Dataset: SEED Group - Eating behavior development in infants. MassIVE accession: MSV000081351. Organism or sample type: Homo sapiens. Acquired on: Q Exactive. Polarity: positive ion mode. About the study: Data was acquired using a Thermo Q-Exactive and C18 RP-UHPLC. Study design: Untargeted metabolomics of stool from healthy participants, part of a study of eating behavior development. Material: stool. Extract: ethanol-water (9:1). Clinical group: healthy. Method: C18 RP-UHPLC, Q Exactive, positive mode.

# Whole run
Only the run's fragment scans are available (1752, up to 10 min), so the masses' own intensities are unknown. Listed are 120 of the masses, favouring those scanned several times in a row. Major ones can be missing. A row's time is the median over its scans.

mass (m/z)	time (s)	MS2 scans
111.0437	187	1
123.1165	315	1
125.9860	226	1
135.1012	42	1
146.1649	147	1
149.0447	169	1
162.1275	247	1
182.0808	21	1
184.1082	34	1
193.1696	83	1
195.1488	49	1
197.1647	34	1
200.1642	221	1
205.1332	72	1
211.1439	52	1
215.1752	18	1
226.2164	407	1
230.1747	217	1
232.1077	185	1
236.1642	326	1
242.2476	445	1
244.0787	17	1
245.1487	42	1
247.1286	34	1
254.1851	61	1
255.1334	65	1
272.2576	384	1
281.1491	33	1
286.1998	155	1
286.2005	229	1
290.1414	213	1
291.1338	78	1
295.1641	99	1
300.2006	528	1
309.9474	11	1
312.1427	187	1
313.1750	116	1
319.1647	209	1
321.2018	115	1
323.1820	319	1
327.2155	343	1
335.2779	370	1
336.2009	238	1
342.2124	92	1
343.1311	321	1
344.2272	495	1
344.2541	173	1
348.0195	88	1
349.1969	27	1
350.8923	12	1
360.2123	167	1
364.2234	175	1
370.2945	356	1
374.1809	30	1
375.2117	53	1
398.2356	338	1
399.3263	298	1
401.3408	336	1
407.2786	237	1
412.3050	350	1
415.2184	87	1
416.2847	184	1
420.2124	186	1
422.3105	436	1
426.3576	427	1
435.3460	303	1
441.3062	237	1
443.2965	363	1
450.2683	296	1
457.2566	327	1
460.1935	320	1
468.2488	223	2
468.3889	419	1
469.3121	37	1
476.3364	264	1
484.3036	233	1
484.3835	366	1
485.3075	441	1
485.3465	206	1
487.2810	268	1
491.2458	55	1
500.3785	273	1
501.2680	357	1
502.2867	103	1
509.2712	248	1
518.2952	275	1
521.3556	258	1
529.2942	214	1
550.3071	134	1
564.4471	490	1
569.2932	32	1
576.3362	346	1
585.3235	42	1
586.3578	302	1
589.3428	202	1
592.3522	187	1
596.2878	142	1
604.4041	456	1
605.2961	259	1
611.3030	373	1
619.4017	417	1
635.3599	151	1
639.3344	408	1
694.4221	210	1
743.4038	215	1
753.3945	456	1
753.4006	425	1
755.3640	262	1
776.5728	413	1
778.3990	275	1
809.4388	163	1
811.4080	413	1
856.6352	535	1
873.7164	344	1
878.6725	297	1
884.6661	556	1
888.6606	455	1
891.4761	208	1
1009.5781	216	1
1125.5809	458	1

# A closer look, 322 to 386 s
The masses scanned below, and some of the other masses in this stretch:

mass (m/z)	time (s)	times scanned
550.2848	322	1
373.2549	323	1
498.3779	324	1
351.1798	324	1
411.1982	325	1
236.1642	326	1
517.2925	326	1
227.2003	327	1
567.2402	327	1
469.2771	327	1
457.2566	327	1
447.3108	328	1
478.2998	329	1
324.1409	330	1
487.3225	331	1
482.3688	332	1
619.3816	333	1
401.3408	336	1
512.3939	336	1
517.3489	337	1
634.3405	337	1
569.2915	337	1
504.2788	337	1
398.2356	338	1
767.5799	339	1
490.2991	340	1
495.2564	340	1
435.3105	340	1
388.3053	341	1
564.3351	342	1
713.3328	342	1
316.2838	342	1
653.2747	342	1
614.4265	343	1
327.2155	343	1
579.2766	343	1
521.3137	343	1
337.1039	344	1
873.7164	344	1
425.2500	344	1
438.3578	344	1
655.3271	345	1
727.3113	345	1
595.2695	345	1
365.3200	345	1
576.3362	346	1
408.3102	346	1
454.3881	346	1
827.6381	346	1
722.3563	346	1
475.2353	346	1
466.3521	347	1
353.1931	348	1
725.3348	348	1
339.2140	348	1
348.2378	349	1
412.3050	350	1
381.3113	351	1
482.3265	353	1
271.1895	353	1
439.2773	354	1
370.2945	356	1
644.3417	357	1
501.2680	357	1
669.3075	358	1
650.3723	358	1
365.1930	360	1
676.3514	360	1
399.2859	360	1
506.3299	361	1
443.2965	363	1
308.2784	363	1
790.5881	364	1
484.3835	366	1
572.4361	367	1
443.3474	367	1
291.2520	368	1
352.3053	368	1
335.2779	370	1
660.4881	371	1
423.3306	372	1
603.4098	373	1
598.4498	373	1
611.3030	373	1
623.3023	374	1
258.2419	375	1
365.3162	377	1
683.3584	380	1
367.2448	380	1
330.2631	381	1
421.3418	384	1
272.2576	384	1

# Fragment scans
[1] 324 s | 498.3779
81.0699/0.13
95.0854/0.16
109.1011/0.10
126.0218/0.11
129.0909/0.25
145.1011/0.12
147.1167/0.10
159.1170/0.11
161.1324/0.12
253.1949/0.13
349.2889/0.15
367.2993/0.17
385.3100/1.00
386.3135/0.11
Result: Tentative composition C28H52NO6+.
Peak formulas, by exact mass:
  385.3100: C26H41O2+
  367.2993: C26H39O+
  349.2889: C26H37+
  253.1949: C19H25+
  161.1324: C12H17+
  159.1170: C12H15+
  147.1167: C11H15+
  145.1011: C11H13+
  129.0909: C7H13O2+
  109.1011: C8H13+
  95.0854: C7H11+
  81.0699: C6H9+

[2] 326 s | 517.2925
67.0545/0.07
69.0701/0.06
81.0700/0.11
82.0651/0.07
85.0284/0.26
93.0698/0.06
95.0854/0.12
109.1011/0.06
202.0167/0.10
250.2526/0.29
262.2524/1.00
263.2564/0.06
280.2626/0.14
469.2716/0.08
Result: Low-mass fragments fit 109.1011 C8H13+, 95.0854 C7H11+, 93.0698 C7H9+, 85.0284 C4H5O2+, 82.0651 C5H8N+, 81.0700 C6H9+, 69.0701 C5H9+, 67.0545 C5H7+. Formula candidates: C25H45N2O7S+ 0.26.

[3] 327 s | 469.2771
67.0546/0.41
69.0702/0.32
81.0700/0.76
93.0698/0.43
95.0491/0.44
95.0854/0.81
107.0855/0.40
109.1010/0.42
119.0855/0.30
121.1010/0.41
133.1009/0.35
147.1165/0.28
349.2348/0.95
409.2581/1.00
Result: Low-mass fragments fit 147.1165 C11H15+, 133.1009 C10H13+, 121.1010 C9H13+, 119.0855 C9H11+, 109.1010 C8H13+, 107.0855 C8H11+, 95.0854 C7H11+, 95.0491 C6H7O+, 93.0698 C7H9+, 81.0700 C6H9+, 69.0702 C5H9+, 67.0546 C5H7+.

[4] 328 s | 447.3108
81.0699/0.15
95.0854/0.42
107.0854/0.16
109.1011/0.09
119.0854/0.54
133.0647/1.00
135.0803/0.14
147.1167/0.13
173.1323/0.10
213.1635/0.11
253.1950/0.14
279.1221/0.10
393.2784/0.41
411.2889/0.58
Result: Tentative composition C27H43O5+.
Peak formulas, by exact mass:
  411.2889: C27H39O3+ loss of 2 H2O
  393.2784: C27H37O2+ loss of 3 H2O
  279.1221: C15H19O5+ loss of C12H24
  253.1950: C19H25+ loss of C8H18O5
  213.1635: C16H21+
  173.1323: C13H17+
  147.1167: C11H15+
  135.0803: C9H11O+
  133.0647: C9H9O+
  119.0854: C9H11+
  109.1011: C8H13+
  107.0854: C8H11+
  95.0854: C7H11+
  81.0699: C6H9+

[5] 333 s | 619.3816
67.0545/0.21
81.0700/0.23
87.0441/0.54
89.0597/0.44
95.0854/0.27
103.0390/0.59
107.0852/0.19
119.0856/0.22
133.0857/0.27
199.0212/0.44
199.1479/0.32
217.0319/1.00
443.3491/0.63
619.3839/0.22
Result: C33H56NaO9+; most likely C33H56O9 as [M+Na]+. No structure assigned.
Peak formulas, by exact mass:
  619.3839: C33H56NaO9+ precursor
  443.3491: C27H48NaO3+ loss of C6H8O6
  217.0319: C6H10NaO7+
  199.1479: C15H19+
  199.0212: C6H8NaO6+
  119.0856: C9H11+
  107.0852: C8H11+
  103.0390: C4H7O3+
  95.0854: C7H11+
  87.0441: C4H7O2+
  81.0700: C6H9+
  67.0545: C5H7+

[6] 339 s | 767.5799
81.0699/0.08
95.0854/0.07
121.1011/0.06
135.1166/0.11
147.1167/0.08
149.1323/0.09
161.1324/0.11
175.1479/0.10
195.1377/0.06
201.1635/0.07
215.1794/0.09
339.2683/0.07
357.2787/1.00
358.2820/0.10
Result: Tentatively CC(CCC(=O)OC1CCC2(C)C(CCC3C2CC(O)C2(C)C(C(C)CCC(=O)O)CCC32)C1)C1CCC2C3CCC4CC(O)CCC4(C)C3CC(O)C12C or a related isomer (C48H78O7, [M+H]+).
Peak formulas, by exact mass:
  357.2787: C24H37O2+
  339.2683: C24H35O+
  215.1794: C16H23+
  201.1635: C15H21+
  195.1377: C12H19O2+
  175.1479: C13H19+
  161.1324: C12H17+
  149.1323: C11H17+
  147.1167: C11H15+
  135.1166: C10H15+
  121.1011: C9H13+
  95.0854: C7H11+
  81.0699: C6H9+

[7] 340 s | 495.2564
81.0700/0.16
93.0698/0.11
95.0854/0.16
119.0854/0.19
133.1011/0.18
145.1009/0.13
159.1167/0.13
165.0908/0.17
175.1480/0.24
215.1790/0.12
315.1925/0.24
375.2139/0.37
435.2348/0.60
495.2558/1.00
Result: C24H40NaO9+; most likely C24H40O9 as [M+Na]+. No structure assigned.
Peak formulas, by exact mass:
  495.2558: C24H40NaO9+ precursor
  435.2348: C22H36NaO7+ loss of C2H4O2
  375.2139: C20H32NaO5+ loss of C4H8O4
  315.1925: C18H28NaO3+ loss of C6H12O6
  215.1790: C16H23+
  175.1480: C13H19+
  165.0908: C10H13O2+
  159.1167: C12H15+
  145.1009: C11H13+
  133.1011: C10H13+
  119.0854: C9H11+
  95.0854: C7H11+
  93.0698: C7H9+
  81.0700: C6H9+

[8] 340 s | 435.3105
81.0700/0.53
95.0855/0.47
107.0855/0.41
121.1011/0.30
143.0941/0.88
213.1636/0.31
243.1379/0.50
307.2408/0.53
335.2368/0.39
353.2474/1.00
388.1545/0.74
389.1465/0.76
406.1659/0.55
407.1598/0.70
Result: Low-mass fragments fit 121.1011 C9H13+, 107.0855 C8H11+, 95.0855 C7H11+, 81.0700 C6H9+.

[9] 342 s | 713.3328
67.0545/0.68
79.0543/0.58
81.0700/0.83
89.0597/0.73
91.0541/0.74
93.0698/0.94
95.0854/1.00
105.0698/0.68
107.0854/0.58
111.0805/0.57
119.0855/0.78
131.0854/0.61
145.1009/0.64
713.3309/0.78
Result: Low-mass fragments fit 145.1009 C11H13+, 131.0854 C10H11+, 119.0855 C9H11+, 111.0805 C7H11O+, 107.0854 C8H11+, 105.0698 C8H9+, 95.0854 C7H11+, 93.0698 C7H9+, 91.0541 C7H7+, 89.0597 C4H9O2+, 81.0700 C6H9+, 79.0543 C6H7+, 67.0545 C5H7+. Often a marker: 91.0541 (benzyl or tropylium), 89.0597 (polyethylene glycol unit); isomers are possible. Formula candidates: C30H53N2O17+ 0.46; C42H49O10+ 0.13.

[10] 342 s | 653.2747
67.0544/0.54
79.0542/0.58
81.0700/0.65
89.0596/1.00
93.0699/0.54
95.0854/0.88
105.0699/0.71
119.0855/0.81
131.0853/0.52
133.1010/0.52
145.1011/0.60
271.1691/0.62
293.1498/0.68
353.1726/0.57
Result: Low-mass fragments fit 145.1011 C11H13+, 133.1010 C10H13+, 131.0853 C10H11+, 119.0855 C9H11+, 105.0699 C8H9+, 95.0854 C7H11+, 93.0699 C7H9+, 89.0596 C4H9O2+, 81.0700 C6H9+, 79.0542 C6H7+, 67.0544 C5H7+. Often a marker: 89.0596 (polyethylene glycol unit); isomers are possible.

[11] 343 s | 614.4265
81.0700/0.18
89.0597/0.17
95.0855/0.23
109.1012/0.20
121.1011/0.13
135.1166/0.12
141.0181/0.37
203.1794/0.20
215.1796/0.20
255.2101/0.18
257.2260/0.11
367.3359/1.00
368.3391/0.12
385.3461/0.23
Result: C33H60NO9+; most likely C33H56O9 as [M+NH4]+. No structure assigned.
Peak formulas, by exact mass:
  385.3461: C27H45O+
  257.2260: C19H29+
  255.2101: C19H27+
  215.1796: C16H23+
  203.1794: C15H23+
  141.0181: C6H5O4+
  135.1166: C10H15+
  121.1011: C9H13+
  109.1012: C8H13+
  95.0855: C7H11+
  81.0700: C6H9+

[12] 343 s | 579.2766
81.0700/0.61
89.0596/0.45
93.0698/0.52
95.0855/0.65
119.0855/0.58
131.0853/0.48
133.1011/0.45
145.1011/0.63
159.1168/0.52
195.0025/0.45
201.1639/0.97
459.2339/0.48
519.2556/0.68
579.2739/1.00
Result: Tentative composition C28H44NaO11+.
Peak formulas, by exact mass:
  579.2739: C28H44NaO11+ precursor
  519.2556: C26H40NaO9+ loss of C2H4O2
  459.2339: C24H36NaO7+ loss of C4H8O4
  201.1639: C15H21+
  159.1168: C12H15+
  145.1011: C11H13+
  133.1011: C10H13+
  131.0853: C10H11+
  119.0855: C9H11+
  95.0855: C7H11+
  93.0698: C7H9+
  89.0596: C4H9O2+
  81.0700: C6H9+

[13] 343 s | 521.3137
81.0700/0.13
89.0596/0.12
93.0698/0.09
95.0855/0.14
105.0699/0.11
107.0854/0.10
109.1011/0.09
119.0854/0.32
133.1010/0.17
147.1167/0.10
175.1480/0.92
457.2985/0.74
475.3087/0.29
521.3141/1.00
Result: Precursor loses CH2O2 to 475.3087, CH2O2 + H2O to 457.2985. Low-mass fragments fit 147.1167 C11H15+, 133.1010 C10H13+, 119.0854 C9H11+, 109.1011 C8H13+, 107.0854 C8H11+, 105.0699 C8H9+, 95.0855 C7H11+, 93.0698 C7H9+, 89.0596 C4H9O2+, 81.0700 C6H9+. Formula candidates: C27H45N4O4S+ 0.19; C29H46ClN2O4+ 0.09.

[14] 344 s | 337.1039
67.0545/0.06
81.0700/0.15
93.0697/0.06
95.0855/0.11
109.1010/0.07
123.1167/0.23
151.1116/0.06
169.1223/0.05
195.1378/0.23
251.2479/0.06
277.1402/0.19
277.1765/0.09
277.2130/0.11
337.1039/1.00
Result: Low-mass fragments fit 169.1223 C10H17O2+, 151.1116 C10H15O+, 123.1167 C9H15+, 109.1010 C8H13+, 95.0855 C7H11+, 93.0697 C7H9+, 81.0700 C6H9+, 67.0545 C5H7+.

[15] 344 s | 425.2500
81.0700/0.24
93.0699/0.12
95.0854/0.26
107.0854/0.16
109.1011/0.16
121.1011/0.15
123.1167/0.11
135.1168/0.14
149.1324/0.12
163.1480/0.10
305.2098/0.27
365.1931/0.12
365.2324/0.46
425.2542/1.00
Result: Low-mass fragments fit 163.1480 C12H19+, 149.1324 C11H17+, 135.1168 C10H15+, 123.1167 C9H15+, 121.1011 C9H13+, 109.1011 C8H13+, 107.0854 C8H11+, 95.0854 C7H11+, 93.0699 C7H9+, 81.0700 C6H9+.

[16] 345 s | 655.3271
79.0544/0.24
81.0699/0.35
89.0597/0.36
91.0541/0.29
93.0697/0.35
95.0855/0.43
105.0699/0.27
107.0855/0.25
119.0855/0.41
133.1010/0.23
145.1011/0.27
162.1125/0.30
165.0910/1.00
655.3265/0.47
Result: Low-mass fragments fit 162.1125 C7H16NO3+, 145.1011 C11H13+, 133.1010 C10H13+, 119.0855 C9H11+, 107.0855 C8H11+, 105.0699 C8H9+, 95.0855 C7H11+, 93.0697 C7H9+, 91.0541 C7H7+, 89.0597 C4H9O2+, 81.0699 C6H9+, 79.0544 C6H7+. Often a marker: 91.0541 (benzyl or tropylium), 89.0597 (polyethylene glycol unit); isomers are possible. Formula candidates: C28H51N2O15+ 0.26.

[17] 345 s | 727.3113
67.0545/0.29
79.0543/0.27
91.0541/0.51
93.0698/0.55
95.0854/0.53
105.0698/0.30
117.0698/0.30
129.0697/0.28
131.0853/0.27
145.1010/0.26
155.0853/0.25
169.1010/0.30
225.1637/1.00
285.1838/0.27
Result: Formula candidates: C30H51N2O18+ 0.84. If C30H51N2O18+: assigned product ions: 285.1838 C19H25O2+, 225.1637 C17H21+, 169.1010 C13H13+, 155.0853 C12H11+, 145.1010 C11H13+, 131.0853 C10H11+, 129.0697 C10H9+, 117.0698 C9H9+, 105.0698 C8H9+, 95.0854 C7H11+, 93.0698 C7H9+, 91.0541 C7H7+, 79.0543 C6H7+, 67.0545 C5H7+.

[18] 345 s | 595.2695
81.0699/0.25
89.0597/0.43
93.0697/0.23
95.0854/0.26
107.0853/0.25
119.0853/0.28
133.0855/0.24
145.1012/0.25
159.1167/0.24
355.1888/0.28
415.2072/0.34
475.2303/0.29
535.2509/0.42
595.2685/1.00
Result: Precursor loses C6H12O6 to 415.2072. Low-mass fragments fit 159.1167 C12H15+, 145.1012 C11H13+, 119.0853 C9H11+, 107.0853 C8H11+, 95.0854 C7H11+, 93.0697 C7H9+, 89.0597 C4H9O2+, 81.0699 C6H9+. Often a marker: 89.0597 (polyethylene glycol unit); isomers are possible. Formula candidates: C25H43N2O14+ 0.42.

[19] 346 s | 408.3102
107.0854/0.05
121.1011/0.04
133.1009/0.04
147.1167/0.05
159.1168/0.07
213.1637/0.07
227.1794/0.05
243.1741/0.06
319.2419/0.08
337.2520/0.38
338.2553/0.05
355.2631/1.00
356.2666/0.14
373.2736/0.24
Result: Tentatively 7alpha-hydroxy-3-oxo-5beta-cholan-24-oate, CC(CCC(=O)O)C1CCC2C3C(O)CC4CC(=O)CCC4(C)C3CCC12C or a related isomer (C24H38O4, [M+NH4]+).
Peak formulas, by exact mass:
  373.2736: C24H37O3+ loss of H2O + NH3
  355.2631: C24H35O2+ loss of 2 H2O + NH3
  337.2520: C24H33O+
  319.2419: C24H31+
  213.1637: C16H21+
  159.1168: C12H15+
  147.1167: C11H15+
  133.1009: C10H13+
  121.1011: C9H13+
  107.0854: C8H11+

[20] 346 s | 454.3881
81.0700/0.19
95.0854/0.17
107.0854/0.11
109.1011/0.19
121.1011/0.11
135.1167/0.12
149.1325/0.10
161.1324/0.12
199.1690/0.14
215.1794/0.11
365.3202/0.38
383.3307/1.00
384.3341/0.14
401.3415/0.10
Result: C27H52NO4+; most likely C27H48O4 as [M+NH4]+. No structure assigned. Class: Steroids and steroid derivatives.
Peak formulas, by exact mass:
  401.3415: C27H45O2+ loss of 2 H2O + NH3
  383.3307: C27H43O+
  365.3202: C27H41+
  215.1794: C16H23+
  199.1690: C12H23O2+
  161.1324: C12H17+
  149.1325: C11H17+
  135.1167: C10H15+
  121.1011: C9H13+
  109.1011: C8H13+
  107.0854: C8H11+
  95.0854: C7H11+
  81.0700: C6H9+
Structure candidates for C27H48O4 [M+NH4]+, most likely first:
  Cholestane-3,7,12,25-tetrol, CC(CCCC(C)(C)O)C1CCC2C3C(O)CC4CC(O)CCC4(C)C3CC(O)C12C 0.11
  5beta-cholestane-3alpha,7alpha,12alpha,26-tetrol, CC(CO)CCCC(C)C1CCC2C3C(O)CC4CC(O)CCC4(C)C3CC(O)C12C 0.08
  5beta-cholestane-3alpha,7alpha,12alpha,24-tetrol, CC(C)C(O)CCC(C)C1CCC2C3C(O)CC4CC(O)CCC4(C)C3CC(O)C12C 0.05
  5beta-Cholestane-3alpha,7alpha,12alpha,23-tetrol, CC(C)CC(O)CC(C)C1CCC2C3C(O)CC4CC(O)CCC4(C)C3CC(O)C12C 0.03
  other 0.73

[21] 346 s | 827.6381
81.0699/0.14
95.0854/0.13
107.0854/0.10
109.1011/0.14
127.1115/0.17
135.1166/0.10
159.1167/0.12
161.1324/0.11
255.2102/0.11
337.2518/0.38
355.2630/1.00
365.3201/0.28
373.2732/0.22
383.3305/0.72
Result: Low-mass fragments fit 161.1324 C12H17+, 159.1167 C12H15+, 135.1166 C10H15+, 127.1115 C8H15O+, 109.1011 C8H13+, 107.0854 C8H11+, 95.0854 C7H11+, 81.0699 C6H9+.

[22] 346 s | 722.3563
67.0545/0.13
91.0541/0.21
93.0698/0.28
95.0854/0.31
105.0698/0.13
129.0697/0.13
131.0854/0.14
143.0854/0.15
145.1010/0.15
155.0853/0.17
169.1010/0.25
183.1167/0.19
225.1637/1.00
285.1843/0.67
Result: Low-mass fragments fit 169.1010 C13H13+, 155.0853 C12H11+, 145.1010 C11H13+, 143.0854 C11H11+, 131.0854 C10H11+, 129.0697 C10H9+, 105.0698 C8H9+, 95.0854 C7H11+, 93.0698 C7H9+, 91.0541 C7H7+, 67.0545 C5H7+. Often a marker: 91.0541 (benzyl or tropylium); isomers are possible. Formula candidates: C33H56NO16+ 0.34.

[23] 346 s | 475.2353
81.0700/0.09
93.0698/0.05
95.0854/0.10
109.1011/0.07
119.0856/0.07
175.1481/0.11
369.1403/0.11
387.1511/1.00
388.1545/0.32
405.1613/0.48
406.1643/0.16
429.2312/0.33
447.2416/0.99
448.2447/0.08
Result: Precursor loses CO to 447.2416, CH2O2 to 429.2312. Low-mass fragments fit 119.0856 C9H11+, 109.1011 C8H13+, 95.0854 C7H11+, 93.0698 C7H9+, 81.0700 C6H9+.

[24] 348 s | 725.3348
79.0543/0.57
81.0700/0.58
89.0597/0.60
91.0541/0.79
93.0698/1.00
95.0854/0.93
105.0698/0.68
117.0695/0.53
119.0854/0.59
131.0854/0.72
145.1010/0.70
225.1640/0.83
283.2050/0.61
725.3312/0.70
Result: Low-mass fragments fit 145.1010 C11H13+, 131.0854 C10H11+, 119.0854 C9H11+, 117.0695 C9H9+, 105.0698 C8H9+, 95.0854 C7H11+, 93.0698 C7H9+, 91.0541 C7H7+, 89.0597 C4H9O2+, 81.0700 C6H9+, 79.0543 C6H7+. Often a marker: 91.0541 (benzyl or tropylium), 89.0597 (polyethylene glycol unit); isomers are possible. Formula candidates: C29H58O18P+ 0.25; C36H53O15+ 0.23; C31H53N2O17+ 0.11.

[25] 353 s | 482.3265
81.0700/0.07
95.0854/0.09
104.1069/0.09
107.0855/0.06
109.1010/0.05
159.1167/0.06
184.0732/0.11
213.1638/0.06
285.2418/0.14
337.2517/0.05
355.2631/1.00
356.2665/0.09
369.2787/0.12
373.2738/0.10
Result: Formula candidates: C30H44NO4+ 0.81. The first would be C30H43NO4 as [M+H]+. If C30H44NO4+: assigned product ions: 373.2738 C24H37O3+, 369.2787 C25H37O2+, 355.2631 C24H35O2+, 337.2517 C24H33O+, 285.2418 C17H33O3+, 213.1638 C16H21+, 159.1167 C12H15+, 109.1010 C8H13+, 107.0855 C8H11+, 104.1069 C5H14NO+, 95.0854 C7H11+, 81.0700 C6H9+.

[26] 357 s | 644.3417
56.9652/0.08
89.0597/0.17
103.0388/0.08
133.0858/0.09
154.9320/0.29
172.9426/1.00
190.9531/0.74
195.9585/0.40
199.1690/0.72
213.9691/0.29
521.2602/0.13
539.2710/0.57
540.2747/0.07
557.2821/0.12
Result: Low-mass fragments fit 133.0858 C6H13O3+, 103.0388 C4H7O3+, 89.0597 C4H9O2+. Often a marker: 89.0597 (polyethylene glycol unit); isomers are possible.

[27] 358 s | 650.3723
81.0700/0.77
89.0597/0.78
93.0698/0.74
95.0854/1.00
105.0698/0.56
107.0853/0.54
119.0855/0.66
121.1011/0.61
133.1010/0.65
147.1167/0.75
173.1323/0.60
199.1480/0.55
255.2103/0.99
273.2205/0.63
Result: Tentative composition C31H56NO13+.
Peak formulas, by exact mass:
  273.2205: C19H29O+
  255.2103: C19H27+
  199.1480: C15H19+
  173.1323: C13H17+
  147.1167: C11H15+
  133.1010: C10H13+
  121.1011: C9H13+
  119.0855: C9H11+
  107.0853: C8H11+
  105.0698: C8H9+
  95.0854: C7H11+
  93.0698: C7H9+
  89.0597: C4H9O2+
  81.0700: C6H9+

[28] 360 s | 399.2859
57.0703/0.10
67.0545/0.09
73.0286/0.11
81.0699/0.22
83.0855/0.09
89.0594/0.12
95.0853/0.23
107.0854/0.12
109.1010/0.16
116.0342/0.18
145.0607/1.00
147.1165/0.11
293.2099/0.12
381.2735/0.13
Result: Tentative composition C21H39N2O5+. This ion alone may not settle the call.
Peak formulas, by exact mass:
  381.2735: C21H37N2O4+ loss of H2O
  293.2099: C18H29O3+ loss of C3H10N2O2
  147.1165: C11H15+
  145.0607: C5H9N2O3+
  116.0342: C4H6NO3+
  109.1010: C8H13+
  107.0854: C8H11+
  95.0853: C7H11+
  83.0855: C6H11+
  81.0699: C6H9+
  73.0286: C3H5O2+
  67.0545: C5H7+
  57.0703: C4H9+

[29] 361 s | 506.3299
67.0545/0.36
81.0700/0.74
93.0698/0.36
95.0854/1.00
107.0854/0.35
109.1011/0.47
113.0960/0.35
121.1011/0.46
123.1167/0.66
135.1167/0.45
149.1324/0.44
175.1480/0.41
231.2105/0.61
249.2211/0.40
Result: Low-mass fragments fit 149.1324 C11H17+, 135.1167 C10H15+, 123.1167 C9H15+, 121.1011 C9H13+, 113.0960 C7H13O+, 109.1011 C8H13+, 107.0854 C8H11+, 95.0854 C7H11+, 93.0698 C7H9+, 81.0700 C6H9+, 67.0545 C5H7+. Formula candidates: C29H48NO4S+ 0.35.

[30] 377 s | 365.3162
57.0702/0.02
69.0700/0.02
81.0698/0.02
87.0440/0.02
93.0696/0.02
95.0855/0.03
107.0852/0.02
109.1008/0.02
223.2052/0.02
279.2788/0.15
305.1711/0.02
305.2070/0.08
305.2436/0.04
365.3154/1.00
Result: Tentative composition C22H41N2O2+.
Peak formulas, by exact mass:
  365.3154: C22H41N2O2+ precursor
  279.2788: C18H35N2+ loss of C4H6O2
  223.2052: C15H27O+ loss of C7H14N2O
  109.1008: C8H13+
  107.0852: C8H11+
  95.0855: C7H11+
  93.0696: C7H9+
  87.0440: C4H7O2+
  81.0698: C6H9+
  69.0700: C5H9+
  57.0702: C4H9+
Structure candidates for C22H40N2O2 [M+H]+, most likely first:
  CC1(C)CC2(CC(C)(C)N1)OC1(CCCCCCCCCCC1)NC2=O 0.20
  other 0.80

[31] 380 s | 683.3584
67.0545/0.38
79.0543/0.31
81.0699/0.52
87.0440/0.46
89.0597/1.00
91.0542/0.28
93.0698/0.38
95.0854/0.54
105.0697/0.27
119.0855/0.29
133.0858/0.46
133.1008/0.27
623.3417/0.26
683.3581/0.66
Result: Low-mass fragments fit 133.1008 C10H13+, 133.0858 C6H13O3+, 119.0855 C9H11+, 105.0697 C8H9+, 95.0854 C7H11+, 93.0698 C7H9+, 91.0542 C7H7+, 89.0597 C4H9O2+, 87.0440 C4H7O2+, 81.0699 C6H9+, 79.0543 C6H7+, 67.0545 C5H7+. Often a marker: 133.0858 (polyethylene glycol unit), 91.0542 (benzyl or tropylium), 89.0597 (polyethylene glycol unit); isomers are possible. Formula candidates: C33H56NaO13+ 0.15.

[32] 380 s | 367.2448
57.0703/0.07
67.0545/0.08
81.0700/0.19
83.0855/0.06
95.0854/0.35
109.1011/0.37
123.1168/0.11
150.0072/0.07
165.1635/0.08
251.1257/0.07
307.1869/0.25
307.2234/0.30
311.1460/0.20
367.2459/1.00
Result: Precursor loses C2H4O2 to 307.2234. Low-mass fragments fit 165.1635 C12H21+, 123.1168 C9H15+, 109.1011 C8H13+, 95.0854 C7H11+, 83.0855 C6H11+, 81.0700 C6H9+, 67.0545 C5H7+, 57.0703 C4H9+.

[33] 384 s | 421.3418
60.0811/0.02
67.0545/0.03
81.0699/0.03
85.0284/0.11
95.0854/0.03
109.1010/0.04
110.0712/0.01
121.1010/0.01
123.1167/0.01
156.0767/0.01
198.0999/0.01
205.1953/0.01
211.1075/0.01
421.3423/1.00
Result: Tentative composition C25H45N2O3+.
Peak formulas, by exact mass:
  421.3423: C25H45N2O3+ precursor
  211.1075: C10H15N2O3+
  205.1953: C15H25+
  198.0999: C9H14N2O3+•
  123.1167: C9H15+
  121.1010: C9H13+
  109.1010: C8H13+
  95.0854: C7H11+
  85.0284: C4H5O2+
  81.0699: C6H9+
  67.0545: C5H7+
  60.0811: C3H10N+

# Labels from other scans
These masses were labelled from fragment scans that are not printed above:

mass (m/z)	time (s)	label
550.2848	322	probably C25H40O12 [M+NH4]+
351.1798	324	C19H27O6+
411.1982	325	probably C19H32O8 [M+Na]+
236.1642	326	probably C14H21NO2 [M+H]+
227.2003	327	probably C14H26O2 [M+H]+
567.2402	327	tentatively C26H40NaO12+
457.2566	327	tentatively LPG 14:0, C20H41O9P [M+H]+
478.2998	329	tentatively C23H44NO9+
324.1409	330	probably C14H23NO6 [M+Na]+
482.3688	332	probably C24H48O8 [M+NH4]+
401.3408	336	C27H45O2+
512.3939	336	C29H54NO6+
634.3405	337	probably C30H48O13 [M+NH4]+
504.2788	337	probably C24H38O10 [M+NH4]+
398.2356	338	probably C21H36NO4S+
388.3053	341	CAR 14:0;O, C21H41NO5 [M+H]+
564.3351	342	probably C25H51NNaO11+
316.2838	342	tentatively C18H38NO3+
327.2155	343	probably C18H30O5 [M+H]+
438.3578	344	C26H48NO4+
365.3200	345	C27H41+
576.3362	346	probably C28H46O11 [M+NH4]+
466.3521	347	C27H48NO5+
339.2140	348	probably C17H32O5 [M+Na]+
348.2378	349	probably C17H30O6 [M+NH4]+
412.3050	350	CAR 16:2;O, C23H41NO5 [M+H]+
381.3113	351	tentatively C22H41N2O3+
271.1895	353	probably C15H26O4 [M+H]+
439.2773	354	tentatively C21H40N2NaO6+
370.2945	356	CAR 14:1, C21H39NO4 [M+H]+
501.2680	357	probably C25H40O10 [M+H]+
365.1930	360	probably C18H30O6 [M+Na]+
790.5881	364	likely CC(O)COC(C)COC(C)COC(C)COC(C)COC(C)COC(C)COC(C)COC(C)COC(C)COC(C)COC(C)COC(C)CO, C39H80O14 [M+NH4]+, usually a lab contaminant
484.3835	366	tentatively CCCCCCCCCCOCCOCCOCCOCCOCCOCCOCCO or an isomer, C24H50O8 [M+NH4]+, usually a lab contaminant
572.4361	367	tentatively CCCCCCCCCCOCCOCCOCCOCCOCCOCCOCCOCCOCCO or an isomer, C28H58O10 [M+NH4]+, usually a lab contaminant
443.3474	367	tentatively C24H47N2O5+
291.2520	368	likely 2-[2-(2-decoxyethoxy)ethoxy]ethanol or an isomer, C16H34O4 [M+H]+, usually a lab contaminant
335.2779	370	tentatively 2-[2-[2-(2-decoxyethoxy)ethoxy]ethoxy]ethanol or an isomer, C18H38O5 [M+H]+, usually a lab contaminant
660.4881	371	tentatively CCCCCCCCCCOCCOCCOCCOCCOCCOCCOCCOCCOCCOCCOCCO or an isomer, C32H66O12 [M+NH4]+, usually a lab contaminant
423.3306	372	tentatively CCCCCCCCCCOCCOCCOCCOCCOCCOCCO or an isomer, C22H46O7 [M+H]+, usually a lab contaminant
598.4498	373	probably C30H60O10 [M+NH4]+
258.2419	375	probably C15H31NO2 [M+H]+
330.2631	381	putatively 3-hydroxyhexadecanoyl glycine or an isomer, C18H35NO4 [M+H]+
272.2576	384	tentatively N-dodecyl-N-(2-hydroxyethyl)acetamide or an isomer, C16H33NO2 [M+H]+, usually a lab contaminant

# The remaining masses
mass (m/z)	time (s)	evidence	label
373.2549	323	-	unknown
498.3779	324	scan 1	tentatively C28H52NO6+
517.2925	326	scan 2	unknown
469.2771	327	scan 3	unknown
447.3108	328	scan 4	tentatively C27H43O5+
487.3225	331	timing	probably [M+Na]+ of the molecule that gives 482.3688 (C24H48O8)
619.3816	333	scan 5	probably C33H56O9 [M+Na]+
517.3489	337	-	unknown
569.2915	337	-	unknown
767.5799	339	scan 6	tentatively CC(CCC(=O)OC1CCC2(C)C(CCC3C2CC(O)C2(C)C(C(C)CCC(=O)O)CCC32)C1)C1CCC2C3CCC4CC(O)CCC4(C)C3CC(O)C12C or an isomer, C48H78O7 [M+H]+
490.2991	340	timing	probably [M+NH4]+ of the molecule that gives 495.2564 (C24H40O9)
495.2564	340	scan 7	probably C24H40O9 [M+Na]+
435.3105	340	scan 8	unknown
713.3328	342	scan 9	unknown
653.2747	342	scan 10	unknown
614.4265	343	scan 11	probably C33H56O9 [M+NH4]+
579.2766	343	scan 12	tentatively C28H44NaO11+
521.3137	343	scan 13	unknown
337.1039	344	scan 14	unknown
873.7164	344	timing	probably [2M+H]+ of the molecule that gives 454.3881 (C27H48O4)
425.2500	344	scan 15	unknown
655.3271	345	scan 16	unknown
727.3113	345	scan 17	unknown
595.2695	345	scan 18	unknown
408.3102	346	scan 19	tentatively 7alpha-hydroxy-3-oxo-5beta-cholan-24-oate or an isomer, C24H38O4 [M+NH4]+
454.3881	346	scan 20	probably C27H48O4 [M+NH4]+
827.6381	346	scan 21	unknown
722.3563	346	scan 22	unknown
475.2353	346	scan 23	unknown
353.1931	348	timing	probably [M+Na]+ of the molecule that gives 348.2378 (C17H30O6)
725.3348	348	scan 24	unknown
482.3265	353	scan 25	unknown
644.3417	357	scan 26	unknown
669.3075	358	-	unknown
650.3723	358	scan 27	tentatively C31H56NO13+
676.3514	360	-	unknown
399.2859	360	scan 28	tentatively C21H39N2O5+
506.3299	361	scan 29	unknown
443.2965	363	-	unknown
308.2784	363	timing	probably [M+NH4]+ of the molecule that gives 291.2520 (likely 2-[2-(2-decoxyethoxy)ethoxy]ethanol or an isomer), usually a lab contaminant
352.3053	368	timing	probably [M+NH4]+ of the molecule that gives 335.2779 (C18H38O5), usually a lab contaminant
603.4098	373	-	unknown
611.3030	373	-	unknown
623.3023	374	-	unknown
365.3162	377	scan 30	tentatively C22H41N2O2+
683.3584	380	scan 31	unknown
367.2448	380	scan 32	unknown
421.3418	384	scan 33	tentatively C25H45N2O3+

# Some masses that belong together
- At 332 s, 2 masses probably come from one molecule, C24H48O8: 482.3688 [M+NH4]+ and 487.3225 [M+Na]+.
- At 340 s, 2 masses probably come from one molecule, C24H40O9: 495.2564 [M+Na]+ and 490.2991 [M+NH4]+.
- At 346 s, 2 masses probably come from one molecule, C27H48O4: 454.3881 [M+NH4]+ and 873.7164 [2M+H]+.
- At 349 s, 2 masses probably come from one molecule, C17H30O6: 348.2378 [M+NH4]+ and 353.1931 [M+Na]+.
- At 368 s, 2 masses probably come from one molecule, likely 2-[2-(2-decoxyethoxy)ethoxy]ethanol or an isomer (C16H34O4), usually a lab contaminant: 291.2520 [M+H]+ and 308.2784 [M+NH4]+.
- At 370 s, 2 masses probably come from one molecule, tentatively 2-[2-[2-(2-decoxyethoxy)ethoxy]ethoxy]ethanol or an isomer (C18H38O5), usually a lab contaminant: 335.2779 [M+H]+ and 352.3053 [M+NH4]+.